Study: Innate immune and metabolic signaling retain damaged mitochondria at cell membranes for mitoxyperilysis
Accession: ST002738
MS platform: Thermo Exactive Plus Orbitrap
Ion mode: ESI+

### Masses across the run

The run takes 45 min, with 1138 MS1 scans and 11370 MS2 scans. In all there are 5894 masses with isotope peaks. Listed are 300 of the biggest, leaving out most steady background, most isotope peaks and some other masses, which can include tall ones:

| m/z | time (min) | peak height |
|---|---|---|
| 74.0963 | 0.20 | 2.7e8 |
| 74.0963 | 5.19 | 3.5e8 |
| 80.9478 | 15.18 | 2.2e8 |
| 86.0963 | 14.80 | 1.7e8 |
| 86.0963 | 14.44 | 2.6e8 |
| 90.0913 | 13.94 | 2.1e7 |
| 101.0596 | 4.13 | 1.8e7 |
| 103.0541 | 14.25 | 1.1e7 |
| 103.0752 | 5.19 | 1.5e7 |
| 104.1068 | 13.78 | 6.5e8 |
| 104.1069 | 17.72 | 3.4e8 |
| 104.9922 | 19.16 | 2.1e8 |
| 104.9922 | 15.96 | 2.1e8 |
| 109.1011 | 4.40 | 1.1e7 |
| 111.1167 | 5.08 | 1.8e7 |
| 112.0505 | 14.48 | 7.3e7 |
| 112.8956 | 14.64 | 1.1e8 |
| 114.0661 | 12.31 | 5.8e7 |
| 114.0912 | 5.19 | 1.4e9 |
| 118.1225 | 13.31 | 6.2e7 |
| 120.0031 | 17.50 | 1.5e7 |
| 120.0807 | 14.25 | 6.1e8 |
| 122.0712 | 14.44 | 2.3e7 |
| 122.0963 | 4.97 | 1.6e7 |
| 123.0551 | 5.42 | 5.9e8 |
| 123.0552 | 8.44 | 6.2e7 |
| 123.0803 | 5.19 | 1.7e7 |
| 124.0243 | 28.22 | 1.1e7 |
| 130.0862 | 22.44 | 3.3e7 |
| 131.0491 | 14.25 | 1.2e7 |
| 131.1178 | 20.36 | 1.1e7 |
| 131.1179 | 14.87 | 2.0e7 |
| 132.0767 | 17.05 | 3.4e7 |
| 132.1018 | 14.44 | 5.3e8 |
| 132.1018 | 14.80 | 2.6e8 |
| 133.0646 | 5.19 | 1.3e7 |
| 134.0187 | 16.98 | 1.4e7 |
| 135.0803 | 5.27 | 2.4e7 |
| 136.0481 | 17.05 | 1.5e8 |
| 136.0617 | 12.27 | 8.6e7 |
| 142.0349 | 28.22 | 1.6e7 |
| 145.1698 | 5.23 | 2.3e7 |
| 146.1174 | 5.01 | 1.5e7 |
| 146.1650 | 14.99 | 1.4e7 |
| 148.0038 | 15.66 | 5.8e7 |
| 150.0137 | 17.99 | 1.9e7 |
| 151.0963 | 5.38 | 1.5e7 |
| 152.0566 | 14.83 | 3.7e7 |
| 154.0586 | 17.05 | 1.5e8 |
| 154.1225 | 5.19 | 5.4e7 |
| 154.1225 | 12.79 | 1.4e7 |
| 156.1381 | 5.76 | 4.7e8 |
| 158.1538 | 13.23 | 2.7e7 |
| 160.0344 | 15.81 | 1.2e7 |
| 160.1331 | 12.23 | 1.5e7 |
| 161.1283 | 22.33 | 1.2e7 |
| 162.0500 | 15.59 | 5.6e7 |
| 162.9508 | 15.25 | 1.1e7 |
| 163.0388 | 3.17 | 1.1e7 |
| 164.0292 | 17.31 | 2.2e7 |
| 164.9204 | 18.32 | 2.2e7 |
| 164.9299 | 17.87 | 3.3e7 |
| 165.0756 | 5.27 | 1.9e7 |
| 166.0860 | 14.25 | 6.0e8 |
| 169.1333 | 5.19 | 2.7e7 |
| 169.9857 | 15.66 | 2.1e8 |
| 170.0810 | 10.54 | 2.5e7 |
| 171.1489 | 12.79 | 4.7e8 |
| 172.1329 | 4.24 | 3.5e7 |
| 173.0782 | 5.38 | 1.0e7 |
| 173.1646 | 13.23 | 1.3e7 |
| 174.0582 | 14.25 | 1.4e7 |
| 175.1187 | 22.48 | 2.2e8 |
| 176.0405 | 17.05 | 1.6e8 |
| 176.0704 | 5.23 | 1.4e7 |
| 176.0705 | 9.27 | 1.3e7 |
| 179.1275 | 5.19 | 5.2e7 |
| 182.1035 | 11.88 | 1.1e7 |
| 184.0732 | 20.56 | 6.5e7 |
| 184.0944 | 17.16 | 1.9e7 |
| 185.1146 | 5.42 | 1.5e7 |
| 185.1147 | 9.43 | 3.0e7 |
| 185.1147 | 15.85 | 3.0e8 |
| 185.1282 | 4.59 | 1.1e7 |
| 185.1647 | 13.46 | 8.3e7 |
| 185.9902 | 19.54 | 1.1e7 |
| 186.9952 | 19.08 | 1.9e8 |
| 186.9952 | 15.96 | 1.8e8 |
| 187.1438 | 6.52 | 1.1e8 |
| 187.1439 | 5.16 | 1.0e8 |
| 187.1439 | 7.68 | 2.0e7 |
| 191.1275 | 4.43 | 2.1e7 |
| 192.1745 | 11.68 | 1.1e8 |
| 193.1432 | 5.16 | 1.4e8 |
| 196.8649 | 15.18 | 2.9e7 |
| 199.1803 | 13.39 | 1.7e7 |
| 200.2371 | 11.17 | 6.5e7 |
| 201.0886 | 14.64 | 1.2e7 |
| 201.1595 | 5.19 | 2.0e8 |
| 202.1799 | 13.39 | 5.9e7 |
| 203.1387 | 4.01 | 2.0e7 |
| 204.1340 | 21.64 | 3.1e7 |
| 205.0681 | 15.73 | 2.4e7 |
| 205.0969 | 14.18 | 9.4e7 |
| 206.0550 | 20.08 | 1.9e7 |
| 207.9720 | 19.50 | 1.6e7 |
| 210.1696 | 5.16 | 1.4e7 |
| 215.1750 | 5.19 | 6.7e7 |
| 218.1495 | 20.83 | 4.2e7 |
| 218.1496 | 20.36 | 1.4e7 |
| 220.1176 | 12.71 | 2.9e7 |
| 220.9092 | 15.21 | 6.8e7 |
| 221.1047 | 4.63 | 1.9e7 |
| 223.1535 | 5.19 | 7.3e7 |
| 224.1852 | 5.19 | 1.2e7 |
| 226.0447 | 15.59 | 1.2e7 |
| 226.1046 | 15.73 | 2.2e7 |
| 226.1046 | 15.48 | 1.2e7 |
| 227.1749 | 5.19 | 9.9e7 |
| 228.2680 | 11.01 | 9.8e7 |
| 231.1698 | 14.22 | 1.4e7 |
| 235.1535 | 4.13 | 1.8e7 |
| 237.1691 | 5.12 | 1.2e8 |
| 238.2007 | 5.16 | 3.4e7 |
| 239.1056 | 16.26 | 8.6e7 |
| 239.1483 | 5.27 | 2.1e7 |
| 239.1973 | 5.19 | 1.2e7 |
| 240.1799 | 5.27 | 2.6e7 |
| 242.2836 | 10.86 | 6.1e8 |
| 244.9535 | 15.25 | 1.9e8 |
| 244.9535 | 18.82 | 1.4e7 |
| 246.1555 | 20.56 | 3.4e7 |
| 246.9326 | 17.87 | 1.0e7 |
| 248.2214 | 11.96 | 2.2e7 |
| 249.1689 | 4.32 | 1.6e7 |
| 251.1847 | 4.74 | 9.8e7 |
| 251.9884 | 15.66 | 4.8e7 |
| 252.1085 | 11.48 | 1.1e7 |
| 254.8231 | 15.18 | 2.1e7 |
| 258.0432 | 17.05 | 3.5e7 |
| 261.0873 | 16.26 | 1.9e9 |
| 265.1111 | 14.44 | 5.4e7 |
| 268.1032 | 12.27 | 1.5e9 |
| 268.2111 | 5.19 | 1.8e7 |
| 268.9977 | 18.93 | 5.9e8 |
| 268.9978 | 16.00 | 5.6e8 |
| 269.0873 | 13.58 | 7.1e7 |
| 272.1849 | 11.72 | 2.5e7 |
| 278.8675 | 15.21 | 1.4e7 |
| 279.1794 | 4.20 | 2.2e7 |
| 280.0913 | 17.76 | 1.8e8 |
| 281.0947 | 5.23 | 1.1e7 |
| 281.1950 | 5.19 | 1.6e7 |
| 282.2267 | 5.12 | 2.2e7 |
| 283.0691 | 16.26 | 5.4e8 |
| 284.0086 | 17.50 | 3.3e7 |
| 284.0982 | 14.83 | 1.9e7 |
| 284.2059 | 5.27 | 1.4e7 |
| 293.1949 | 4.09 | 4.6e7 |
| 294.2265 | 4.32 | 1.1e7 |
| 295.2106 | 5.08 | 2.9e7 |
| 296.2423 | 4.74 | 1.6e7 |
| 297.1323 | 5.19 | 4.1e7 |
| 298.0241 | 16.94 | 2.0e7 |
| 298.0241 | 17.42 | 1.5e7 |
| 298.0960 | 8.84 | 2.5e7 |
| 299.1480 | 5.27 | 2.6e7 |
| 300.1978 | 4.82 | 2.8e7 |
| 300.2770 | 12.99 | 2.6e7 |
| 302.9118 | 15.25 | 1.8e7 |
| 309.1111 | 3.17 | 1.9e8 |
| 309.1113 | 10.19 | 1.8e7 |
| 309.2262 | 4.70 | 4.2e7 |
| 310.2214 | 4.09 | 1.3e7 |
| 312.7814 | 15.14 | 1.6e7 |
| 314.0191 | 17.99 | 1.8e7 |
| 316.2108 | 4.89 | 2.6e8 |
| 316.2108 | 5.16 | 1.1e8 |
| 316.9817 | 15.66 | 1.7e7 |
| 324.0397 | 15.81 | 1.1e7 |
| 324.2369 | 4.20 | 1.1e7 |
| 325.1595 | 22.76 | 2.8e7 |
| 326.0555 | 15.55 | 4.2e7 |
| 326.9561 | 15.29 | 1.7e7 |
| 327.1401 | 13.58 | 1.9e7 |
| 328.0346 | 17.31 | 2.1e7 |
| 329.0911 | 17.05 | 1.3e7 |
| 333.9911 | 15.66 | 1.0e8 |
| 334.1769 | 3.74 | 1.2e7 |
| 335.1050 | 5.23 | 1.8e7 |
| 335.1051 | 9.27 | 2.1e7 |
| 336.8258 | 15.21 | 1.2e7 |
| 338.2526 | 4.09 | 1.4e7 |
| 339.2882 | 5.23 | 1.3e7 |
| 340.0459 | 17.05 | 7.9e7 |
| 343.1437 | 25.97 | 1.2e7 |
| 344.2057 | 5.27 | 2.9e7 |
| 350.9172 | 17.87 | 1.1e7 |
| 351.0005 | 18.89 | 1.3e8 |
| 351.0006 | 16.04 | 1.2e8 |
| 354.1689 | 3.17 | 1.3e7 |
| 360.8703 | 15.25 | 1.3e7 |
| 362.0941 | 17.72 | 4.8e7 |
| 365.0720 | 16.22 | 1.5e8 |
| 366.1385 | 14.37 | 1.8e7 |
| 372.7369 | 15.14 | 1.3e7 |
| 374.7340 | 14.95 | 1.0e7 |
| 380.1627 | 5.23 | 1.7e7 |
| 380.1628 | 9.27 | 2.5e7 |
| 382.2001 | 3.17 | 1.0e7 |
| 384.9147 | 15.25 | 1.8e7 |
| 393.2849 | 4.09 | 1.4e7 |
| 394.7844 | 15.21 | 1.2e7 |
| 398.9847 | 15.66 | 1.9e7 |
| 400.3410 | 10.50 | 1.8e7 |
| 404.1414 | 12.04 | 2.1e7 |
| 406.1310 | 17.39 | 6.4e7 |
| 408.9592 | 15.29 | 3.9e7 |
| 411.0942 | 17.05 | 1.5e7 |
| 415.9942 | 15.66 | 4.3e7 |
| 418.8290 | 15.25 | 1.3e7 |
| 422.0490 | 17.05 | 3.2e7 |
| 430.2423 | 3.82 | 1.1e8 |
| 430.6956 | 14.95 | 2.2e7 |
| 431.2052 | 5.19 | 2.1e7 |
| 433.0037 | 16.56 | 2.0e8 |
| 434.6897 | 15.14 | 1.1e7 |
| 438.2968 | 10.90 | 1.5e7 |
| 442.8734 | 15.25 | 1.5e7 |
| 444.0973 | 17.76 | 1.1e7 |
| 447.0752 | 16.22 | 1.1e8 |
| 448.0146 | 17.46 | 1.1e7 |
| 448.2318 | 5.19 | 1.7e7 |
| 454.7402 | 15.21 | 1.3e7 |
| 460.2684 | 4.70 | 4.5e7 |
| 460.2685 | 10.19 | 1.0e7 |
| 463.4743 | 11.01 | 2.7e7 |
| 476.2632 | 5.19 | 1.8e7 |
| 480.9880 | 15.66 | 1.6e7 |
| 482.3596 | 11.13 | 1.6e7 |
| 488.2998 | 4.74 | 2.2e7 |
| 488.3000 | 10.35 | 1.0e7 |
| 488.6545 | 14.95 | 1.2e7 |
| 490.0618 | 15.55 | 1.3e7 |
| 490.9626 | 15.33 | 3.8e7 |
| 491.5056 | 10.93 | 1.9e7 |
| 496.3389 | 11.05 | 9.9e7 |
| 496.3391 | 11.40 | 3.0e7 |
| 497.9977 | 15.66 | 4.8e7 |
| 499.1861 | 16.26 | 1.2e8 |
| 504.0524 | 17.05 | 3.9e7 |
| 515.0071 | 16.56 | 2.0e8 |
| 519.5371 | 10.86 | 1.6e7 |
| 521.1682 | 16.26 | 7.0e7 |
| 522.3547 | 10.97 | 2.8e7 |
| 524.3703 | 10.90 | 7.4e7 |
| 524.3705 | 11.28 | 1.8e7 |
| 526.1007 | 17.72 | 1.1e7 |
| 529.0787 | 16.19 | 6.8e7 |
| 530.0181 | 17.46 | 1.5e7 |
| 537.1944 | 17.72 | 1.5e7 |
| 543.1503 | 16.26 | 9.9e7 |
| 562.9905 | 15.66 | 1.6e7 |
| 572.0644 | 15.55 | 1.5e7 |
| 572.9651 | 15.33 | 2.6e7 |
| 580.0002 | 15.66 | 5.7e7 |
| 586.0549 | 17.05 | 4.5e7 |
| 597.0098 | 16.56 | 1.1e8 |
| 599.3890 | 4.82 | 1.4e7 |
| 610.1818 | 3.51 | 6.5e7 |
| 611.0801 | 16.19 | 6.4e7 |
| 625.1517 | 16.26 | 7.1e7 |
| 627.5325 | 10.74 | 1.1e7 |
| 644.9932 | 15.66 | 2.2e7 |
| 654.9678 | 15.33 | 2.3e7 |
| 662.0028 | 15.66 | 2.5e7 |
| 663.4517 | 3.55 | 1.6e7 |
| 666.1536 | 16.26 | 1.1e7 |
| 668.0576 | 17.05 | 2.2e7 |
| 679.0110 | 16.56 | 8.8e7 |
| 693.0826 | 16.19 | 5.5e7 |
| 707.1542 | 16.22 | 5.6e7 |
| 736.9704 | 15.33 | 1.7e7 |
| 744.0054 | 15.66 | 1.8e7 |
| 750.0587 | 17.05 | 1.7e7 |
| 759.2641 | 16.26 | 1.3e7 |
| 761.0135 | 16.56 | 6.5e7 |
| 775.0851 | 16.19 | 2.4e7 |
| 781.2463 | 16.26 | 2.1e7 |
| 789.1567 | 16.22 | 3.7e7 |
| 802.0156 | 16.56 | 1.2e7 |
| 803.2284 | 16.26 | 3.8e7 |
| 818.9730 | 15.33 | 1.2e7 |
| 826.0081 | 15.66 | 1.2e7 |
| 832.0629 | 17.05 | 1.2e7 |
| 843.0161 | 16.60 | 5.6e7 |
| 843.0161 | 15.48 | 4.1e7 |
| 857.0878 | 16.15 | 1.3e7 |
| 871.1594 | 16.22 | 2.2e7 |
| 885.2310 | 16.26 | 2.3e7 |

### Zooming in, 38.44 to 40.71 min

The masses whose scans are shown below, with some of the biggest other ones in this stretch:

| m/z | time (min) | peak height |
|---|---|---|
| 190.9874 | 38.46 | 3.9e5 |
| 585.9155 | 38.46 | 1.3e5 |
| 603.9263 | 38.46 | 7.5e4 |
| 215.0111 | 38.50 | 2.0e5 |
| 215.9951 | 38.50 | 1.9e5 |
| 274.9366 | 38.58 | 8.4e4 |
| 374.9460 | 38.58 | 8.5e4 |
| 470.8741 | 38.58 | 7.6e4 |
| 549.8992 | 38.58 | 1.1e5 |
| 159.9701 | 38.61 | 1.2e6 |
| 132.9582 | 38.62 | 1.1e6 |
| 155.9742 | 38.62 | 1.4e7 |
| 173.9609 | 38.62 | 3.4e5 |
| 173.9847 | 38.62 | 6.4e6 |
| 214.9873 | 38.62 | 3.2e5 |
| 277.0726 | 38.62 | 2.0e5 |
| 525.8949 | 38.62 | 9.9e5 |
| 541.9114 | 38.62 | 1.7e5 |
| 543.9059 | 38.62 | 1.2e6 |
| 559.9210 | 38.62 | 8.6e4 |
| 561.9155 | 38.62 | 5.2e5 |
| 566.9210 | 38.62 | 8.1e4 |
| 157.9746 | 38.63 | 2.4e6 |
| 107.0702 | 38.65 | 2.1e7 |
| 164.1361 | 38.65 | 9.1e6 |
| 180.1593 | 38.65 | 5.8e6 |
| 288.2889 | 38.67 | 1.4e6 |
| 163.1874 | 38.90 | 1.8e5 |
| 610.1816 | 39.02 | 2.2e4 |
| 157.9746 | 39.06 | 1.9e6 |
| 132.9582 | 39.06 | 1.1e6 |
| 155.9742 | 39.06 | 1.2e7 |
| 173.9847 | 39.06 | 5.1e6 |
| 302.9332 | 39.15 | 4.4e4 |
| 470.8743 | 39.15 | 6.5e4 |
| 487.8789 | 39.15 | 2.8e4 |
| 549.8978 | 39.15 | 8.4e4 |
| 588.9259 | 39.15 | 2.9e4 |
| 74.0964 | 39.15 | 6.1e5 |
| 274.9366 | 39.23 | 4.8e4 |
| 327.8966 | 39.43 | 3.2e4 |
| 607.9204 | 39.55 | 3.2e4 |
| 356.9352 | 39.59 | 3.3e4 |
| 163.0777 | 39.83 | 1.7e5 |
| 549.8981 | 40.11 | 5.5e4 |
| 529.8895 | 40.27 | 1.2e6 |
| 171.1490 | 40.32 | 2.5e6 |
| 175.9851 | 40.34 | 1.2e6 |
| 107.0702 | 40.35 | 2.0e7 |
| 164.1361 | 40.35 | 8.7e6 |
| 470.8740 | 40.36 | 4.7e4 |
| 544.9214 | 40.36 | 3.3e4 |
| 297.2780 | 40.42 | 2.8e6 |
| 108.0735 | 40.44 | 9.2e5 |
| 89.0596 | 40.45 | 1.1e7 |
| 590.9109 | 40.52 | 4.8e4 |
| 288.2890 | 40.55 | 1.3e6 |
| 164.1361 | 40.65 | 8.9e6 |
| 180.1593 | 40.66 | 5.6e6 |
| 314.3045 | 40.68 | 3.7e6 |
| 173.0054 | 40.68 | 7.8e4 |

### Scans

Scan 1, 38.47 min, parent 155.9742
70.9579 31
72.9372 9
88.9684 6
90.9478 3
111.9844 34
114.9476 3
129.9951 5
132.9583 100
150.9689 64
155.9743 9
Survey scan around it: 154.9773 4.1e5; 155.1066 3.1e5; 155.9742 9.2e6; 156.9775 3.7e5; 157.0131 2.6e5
Reads as inorganic or metal-containing ion. Confidence 0.80.

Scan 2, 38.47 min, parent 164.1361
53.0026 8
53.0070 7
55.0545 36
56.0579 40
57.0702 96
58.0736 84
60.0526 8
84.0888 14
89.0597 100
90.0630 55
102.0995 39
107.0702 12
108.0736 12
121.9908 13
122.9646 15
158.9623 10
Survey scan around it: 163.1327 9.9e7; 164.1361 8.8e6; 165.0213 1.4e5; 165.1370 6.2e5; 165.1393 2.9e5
Mass differences fit C4H8 to 108.0736. No formula scored well. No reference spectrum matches.

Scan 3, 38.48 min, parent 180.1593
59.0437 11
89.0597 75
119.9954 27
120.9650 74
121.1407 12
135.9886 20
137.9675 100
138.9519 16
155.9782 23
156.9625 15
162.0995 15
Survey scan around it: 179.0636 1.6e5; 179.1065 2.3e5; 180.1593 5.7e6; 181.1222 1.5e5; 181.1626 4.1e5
Reads as inorganic or metal-containing ion. This scan alone may not settle the call. Confidence 0.78.

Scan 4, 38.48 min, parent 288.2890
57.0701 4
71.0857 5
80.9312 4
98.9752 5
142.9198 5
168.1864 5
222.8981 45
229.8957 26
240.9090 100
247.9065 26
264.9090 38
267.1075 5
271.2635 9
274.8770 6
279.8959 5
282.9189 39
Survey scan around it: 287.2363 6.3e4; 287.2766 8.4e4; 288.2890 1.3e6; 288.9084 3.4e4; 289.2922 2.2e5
Composition C17H38NO2+; not identified further. Some main peaks are unassigned, so the spectrum may be mixed.

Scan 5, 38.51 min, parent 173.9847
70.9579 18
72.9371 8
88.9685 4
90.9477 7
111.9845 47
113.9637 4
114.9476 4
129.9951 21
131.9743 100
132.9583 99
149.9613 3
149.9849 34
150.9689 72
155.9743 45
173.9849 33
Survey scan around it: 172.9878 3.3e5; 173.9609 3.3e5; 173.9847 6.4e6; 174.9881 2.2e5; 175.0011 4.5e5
Reads as inorganic or metal-containing ion. Confidence 0.80.

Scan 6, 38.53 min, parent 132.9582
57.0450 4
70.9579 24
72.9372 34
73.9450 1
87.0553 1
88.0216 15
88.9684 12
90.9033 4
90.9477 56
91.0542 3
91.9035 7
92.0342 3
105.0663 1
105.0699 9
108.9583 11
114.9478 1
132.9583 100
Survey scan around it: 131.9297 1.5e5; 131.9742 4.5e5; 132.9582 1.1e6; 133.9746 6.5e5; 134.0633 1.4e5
Reads as inorganic or metal-containing ion. Confidence 0.80.

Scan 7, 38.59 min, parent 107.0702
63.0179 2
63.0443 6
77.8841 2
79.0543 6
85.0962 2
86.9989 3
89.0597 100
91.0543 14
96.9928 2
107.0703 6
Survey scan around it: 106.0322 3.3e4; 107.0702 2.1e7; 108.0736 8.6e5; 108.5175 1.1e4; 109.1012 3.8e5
Ion formula probably C4H11O3+. The call may need more than this one scan. Confidence 0.70.
Fragment ions:
- 63.0443 C2H7O2+ (C2H4O lost)
- 89.0597 C4H9O2+ (H2O lost)
- 107.0703 precursor
Ranked candidates for C4H10O3 [M+H]+:
- Diethylene glycol, OCCOCCO: 0.50
- none of these: 0.50

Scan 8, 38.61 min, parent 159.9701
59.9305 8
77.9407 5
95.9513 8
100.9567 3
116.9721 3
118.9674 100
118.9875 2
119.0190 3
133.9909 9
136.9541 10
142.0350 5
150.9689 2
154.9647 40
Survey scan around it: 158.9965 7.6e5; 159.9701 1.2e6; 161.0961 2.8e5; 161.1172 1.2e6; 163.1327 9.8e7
Reads as inorganic or metal-containing ion. Confidence 0.80.

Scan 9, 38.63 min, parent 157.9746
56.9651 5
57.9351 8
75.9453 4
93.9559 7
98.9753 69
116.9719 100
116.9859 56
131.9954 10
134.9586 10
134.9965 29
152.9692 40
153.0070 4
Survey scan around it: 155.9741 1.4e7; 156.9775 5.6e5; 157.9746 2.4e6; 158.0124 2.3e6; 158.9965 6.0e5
Reads as inorganic or metal-containing ion. Confidence 0.80. The spectrum may be mixed.

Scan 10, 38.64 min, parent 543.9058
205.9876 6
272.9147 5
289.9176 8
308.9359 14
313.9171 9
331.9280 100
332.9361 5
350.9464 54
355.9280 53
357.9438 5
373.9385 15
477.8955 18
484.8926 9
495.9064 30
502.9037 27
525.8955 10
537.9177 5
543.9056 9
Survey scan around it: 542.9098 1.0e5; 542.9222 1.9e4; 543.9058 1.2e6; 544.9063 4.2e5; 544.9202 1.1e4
Reads as inorganic or metal-containing ion. Confidence 0.80.

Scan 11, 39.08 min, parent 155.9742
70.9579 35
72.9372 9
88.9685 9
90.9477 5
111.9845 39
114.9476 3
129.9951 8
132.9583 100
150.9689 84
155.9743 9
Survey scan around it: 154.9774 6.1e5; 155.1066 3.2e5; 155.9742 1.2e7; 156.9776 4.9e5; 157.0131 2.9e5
Reads as inorganic or metal-containing ion. Confidence 0.80.

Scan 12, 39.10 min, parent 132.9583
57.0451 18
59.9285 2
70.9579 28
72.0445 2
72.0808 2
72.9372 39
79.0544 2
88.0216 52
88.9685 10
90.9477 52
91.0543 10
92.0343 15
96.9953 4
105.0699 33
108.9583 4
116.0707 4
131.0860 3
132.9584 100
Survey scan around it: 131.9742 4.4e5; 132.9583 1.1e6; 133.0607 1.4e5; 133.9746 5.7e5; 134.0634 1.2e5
Reads as iron adduct ion (FeC2H5O3+). Confidence 0.97.

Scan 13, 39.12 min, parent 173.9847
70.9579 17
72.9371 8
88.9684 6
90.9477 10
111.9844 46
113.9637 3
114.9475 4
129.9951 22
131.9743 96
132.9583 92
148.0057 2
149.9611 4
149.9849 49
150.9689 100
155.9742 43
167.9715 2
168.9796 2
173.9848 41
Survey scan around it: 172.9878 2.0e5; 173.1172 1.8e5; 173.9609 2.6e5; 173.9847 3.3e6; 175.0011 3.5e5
Reads as inorganic or metal-containing ion. Confidence 0.80.

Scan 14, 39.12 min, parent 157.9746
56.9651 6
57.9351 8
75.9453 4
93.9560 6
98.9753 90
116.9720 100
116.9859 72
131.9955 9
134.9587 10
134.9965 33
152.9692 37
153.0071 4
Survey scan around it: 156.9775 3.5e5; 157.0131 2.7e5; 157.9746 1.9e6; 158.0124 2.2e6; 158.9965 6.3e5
Reads as inorganic or metal-containing ion. Confidence 0.80. The spectrum may be mixed.

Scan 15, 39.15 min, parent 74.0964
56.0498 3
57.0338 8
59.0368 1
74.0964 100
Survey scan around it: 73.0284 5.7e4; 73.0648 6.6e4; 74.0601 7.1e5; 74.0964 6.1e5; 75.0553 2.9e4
Ion formula probably C4H12N+. The spectrum may be mixed.

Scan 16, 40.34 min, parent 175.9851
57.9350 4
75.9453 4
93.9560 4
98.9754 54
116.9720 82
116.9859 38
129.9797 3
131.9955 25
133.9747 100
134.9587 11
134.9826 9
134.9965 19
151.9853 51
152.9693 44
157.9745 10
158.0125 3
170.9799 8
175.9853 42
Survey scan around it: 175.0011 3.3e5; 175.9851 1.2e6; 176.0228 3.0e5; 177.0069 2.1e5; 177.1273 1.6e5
Reads as inorganic or metal-containing ion. Confidence 0.80.

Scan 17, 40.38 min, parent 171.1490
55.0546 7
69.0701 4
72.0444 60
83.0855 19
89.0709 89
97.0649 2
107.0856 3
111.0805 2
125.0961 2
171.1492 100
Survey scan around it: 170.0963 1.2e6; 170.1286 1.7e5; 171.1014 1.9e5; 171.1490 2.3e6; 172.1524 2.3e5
Likely formula C9H18N2O ([M+H]+, ion C9H19N2O+). Confidence 0.90.
Fragment ions:
- 55.0546 C4H7+
- 69.0701 C5H9+
- 72.0444 C3H6NO+ (C6H13N lost)
- 83.0855 C6H11+ (C3H8N2O lost)
- 89.0709 C3H9N2O+ (C6H10 lost)
- 171.1492 precursor
Ranked candidates for C9H18N2O [M+H]+:
- 3-Cyclohexyl-1,1-dimethylurea, CN(C)C(=O)NC1CCCCC1: 0.28
- none of these: 0.72

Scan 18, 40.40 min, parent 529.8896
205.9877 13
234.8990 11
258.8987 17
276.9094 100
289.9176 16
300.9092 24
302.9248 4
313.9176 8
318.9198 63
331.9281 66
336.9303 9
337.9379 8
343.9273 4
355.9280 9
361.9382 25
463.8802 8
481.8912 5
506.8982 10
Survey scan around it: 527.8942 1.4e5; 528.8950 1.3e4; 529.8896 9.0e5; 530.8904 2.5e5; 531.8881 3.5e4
Reads as inorganic or metal-containing ion. Confidence 0.80.

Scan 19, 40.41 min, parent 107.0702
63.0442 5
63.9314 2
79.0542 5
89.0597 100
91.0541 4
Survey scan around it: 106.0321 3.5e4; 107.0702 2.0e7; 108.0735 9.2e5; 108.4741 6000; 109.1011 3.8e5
[M+H]+ of C4H10O3, probably Diethylene glycol, OCCOCCO. Confidence 0.71. Likely class: Organooxygen compounds.
Fragment ions:
- 63.0442 C2H7O2+ (C2H4O lost)
- 89.0597 C4H9O2+ (H2O lost)
Ranked candidates for C4H10O3 [M+H]+:
- Diethylene glycol, OCCOCCO: 0.71
- none of these: 0.29

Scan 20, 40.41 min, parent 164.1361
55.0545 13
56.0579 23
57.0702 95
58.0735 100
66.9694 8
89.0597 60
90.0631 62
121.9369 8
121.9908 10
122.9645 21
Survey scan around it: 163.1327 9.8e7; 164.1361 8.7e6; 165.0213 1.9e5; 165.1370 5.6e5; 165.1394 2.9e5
No formula scored well. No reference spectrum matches.

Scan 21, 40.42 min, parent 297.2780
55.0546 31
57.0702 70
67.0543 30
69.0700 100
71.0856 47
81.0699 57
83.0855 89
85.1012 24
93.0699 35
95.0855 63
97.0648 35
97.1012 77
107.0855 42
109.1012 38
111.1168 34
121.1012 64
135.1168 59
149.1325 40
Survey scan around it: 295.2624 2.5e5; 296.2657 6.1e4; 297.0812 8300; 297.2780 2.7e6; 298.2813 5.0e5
Tentatively the lipid FA 18:1 methyl ester (C19H36O2, [M+H]+). Confidence 0.65.
Fragment ions:
- 55.0546 C4H7+
- 57.0702 C4H9+
- 67.0543 C5H7+
- 69.0700 C5H9+
- 71.0856 C5H11+
- 81.0699 C6H9+
- 83.0855 C6H11+
- 85.1012 C6H13+
- 93.0699 C7H9+
- 95.0855 C7H11+
- 97.0648 C6H9O+
- 97.1012 C7H13+
- 107.0855 C8H11+
- 109.1012 C8H13+
- 111.1168 C8H15+
- 121.1012 C9H13+
- 135.1168 C10H15+
- 149.1325 C11H17+

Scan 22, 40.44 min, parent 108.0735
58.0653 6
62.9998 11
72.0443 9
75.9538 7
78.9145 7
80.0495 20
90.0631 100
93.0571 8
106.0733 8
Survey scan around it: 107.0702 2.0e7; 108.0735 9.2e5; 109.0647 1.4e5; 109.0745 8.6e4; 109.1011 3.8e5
Ion formula probably C4H11O3+. The selected precursor is its M+1 isotope peak.

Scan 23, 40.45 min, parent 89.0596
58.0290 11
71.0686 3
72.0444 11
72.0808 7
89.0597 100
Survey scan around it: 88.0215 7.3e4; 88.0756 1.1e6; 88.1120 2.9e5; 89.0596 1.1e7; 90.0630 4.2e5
Ion formula probably C4H9O2+. This ion alone may not settle the call.

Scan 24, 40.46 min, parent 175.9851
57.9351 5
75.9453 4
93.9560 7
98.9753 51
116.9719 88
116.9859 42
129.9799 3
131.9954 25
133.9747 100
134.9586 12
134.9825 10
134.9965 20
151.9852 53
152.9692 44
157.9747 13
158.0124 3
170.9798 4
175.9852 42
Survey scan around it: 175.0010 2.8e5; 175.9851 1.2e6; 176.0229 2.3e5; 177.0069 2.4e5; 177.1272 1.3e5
Reads as inorganic or metal-containing ion. Confidence 0.80.

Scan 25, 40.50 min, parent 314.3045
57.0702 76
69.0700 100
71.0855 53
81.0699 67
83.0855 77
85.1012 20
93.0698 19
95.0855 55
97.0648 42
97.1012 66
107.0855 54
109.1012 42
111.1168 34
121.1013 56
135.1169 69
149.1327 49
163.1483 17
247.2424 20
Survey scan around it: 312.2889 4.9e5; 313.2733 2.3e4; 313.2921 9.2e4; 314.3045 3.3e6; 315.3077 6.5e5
Likely formula C19H36O2 ([M+NH4]+, ion C19H40NO2+). Confidence 0.72. Likely class: Fatty Acyls.
Fragment ions:
- 57.0702 C4H9+
- 69.0700 C5H9+
- 71.0855 C5H11+
- 81.0699 C6H9+
- 83.0855 C6H11+
- 85.1012 C6H13+
- 93.0698 C7H9+
- 95.0855 C7H11+
- 97.0648 C6H9O+
- 97.1012 C7H13+
- 107.0855 C8H11+
- 109.1012 C8H13+
- 111.1168 C8H15+
- 121.1013 C9H13+
- 135.1169 C10H15+
- 149.1327 C11H17+
- 163.1483 C12H19+
- 247.2424 C18H31+

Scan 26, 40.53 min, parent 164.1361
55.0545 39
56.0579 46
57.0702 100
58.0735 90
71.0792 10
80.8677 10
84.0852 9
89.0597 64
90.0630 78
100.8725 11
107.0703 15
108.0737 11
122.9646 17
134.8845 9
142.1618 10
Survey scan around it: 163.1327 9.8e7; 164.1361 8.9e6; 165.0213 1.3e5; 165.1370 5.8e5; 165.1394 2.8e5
Mass differences fit C4H8 to 108.0737. No formula scored well. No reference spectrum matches.

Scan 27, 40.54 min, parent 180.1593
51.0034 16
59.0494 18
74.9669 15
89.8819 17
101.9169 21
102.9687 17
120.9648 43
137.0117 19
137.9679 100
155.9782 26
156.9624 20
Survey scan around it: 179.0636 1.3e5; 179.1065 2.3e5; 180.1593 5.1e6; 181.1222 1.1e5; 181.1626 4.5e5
Reads as inorganic or metal-containing ion. Confidence 0.80.

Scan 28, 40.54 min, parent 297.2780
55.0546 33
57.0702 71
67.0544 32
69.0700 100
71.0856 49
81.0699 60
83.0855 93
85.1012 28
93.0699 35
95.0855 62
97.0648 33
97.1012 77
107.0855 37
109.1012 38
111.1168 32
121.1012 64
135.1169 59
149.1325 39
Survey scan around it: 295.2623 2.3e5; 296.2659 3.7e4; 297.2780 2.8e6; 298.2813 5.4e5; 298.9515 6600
Tentatively the lipid FA 18:1 methyl ester (C19H36O2, [M+H]+). Confidence 0.65.
Fragment ions:
- 55.0546 C4H7+
- 57.0702 C4H9+
- 67.0544 C5H7+
- 69.0700 C5H9+
- 71.0856 C5H11+
- 81.0699 C6H9+
- 83.0855 C6H11+
- 85.1012 C6H13+
- 93.0699 C7H9+
- 95.0855 C7H11+
- 97.0648 C6H9O+
- 97.1012 C7H13+
- 107.0855 C8H11+
- 109.1012 C8H13+
- 111.1168 C8H15+
- 121.1012 C9H13+
- 135.1169 C10H15+
- 149.1325 C11H17+

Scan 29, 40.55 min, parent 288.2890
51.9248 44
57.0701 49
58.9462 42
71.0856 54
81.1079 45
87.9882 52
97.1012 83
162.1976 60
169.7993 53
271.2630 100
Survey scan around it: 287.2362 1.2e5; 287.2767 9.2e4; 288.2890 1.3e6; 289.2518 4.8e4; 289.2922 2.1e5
Tentatively the lipid FA 17:0 (C17H34O2, [M+NH4]+).

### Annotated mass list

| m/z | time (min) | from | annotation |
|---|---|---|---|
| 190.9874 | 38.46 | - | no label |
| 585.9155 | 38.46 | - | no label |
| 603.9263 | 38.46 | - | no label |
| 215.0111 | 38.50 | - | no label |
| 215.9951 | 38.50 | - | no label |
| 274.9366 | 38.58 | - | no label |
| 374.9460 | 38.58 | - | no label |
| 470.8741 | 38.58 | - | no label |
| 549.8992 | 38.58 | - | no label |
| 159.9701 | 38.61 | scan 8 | probably an inorganic or metal-containing ion |
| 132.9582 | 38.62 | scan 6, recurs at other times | probably an inorganic or metal-containing ion (perhaps background, or a peak's tail) |
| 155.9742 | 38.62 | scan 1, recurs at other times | probably an inorganic or metal-containing ion (perhaps background, or a peak's tail) |
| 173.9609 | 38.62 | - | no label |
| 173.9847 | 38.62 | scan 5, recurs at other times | probably an inorganic or metal-containing ion (perhaps background, or a peak's tail) |
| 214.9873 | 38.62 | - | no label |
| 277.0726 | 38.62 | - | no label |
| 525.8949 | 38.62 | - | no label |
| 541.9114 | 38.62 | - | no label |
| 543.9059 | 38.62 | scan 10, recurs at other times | probably an inorganic or metal-containing ion (perhaps background, or a peak's tail) |
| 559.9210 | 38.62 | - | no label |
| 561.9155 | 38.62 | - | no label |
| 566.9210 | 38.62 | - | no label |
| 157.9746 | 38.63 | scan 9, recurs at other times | probably an inorganic or metal-containing ion (perhaps background, or a peak's tail) |
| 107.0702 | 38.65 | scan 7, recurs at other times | tentatively C4H11O3+ (perhaps background, or a peak's tail) |
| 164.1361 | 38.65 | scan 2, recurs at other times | no label (perhaps background, or a peak's tail) |
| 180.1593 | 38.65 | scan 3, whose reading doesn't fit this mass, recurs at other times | no label (perhaps background, or a peak's tail) |
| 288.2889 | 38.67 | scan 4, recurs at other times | probably C17H38NO2+ (the spectrum may be mixed) (perhaps background, or a peak's tail) |
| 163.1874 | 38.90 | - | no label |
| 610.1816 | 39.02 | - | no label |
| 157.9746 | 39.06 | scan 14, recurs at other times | probably an inorganic or metal-containing ion (perhaps background, or a peak's tail) |
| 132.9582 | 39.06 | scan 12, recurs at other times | probably an iron adduct ion (perhaps background, or a peak's tail) |
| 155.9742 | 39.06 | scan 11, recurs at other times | probably an inorganic or metal-containing ion (perhaps background, or a peak's tail) |
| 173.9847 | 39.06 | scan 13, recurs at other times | probably an inorganic or metal-containing ion (perhaps background, or a peak's tail) |
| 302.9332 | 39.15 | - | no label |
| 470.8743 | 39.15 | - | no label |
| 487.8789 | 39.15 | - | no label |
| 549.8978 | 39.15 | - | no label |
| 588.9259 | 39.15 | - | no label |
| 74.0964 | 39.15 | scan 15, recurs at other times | tentatively C4H12N+ (the spectrum may be mixed) (perhaps background, or a peak's tail) |
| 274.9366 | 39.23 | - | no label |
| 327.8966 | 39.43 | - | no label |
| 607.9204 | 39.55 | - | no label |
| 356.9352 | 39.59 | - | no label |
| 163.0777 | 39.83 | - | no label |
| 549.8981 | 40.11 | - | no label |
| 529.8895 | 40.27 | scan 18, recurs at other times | probably an inorganic or metal-containing ion (perhaps background, or a peak's tail) |
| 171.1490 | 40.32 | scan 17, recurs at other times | probably C9H18N2O [M+H]+ (perhaps background, or a peak's tail) |
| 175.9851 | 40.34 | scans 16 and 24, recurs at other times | probably an inorganic or metal-containing ion (perhaps background, or a peak's tail) |
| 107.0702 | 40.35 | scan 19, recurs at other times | likely Diethylene glycol, C4H10O3 [M+H]+, usually a lab contaminant (perhaps background, or a peak's tail) |
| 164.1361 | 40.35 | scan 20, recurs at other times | no label (perhaps background, or a peak's tail) |
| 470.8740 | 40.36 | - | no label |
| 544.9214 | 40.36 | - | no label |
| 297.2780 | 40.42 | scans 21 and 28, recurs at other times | tentatively FA 18:1 methyl ester, C19H36O2 [M+H]+ (perhaps background, or a peak's tail) |
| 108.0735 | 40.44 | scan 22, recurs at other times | perhaps an isotope peak of C4H11O3+ (perhaps background, or a peak's tail) |
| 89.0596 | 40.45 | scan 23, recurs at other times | tentatively C4H9O2+ (perhaps background, or a peak's tail) |
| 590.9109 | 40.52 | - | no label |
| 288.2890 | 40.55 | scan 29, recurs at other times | tentatively FA 17:0, C17H34O2 [M+NH4]+ (perhaps background, or a peak's tail) |
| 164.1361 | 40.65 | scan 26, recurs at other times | no label (perhaps background, or a peak's tail) |
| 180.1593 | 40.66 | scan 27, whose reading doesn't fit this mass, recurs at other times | no label (perhaps background, or a peak's tail) |
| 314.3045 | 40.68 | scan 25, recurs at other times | probably C19H36O2 [M+NH4]+ (perhaps background, or a peak's tail) |
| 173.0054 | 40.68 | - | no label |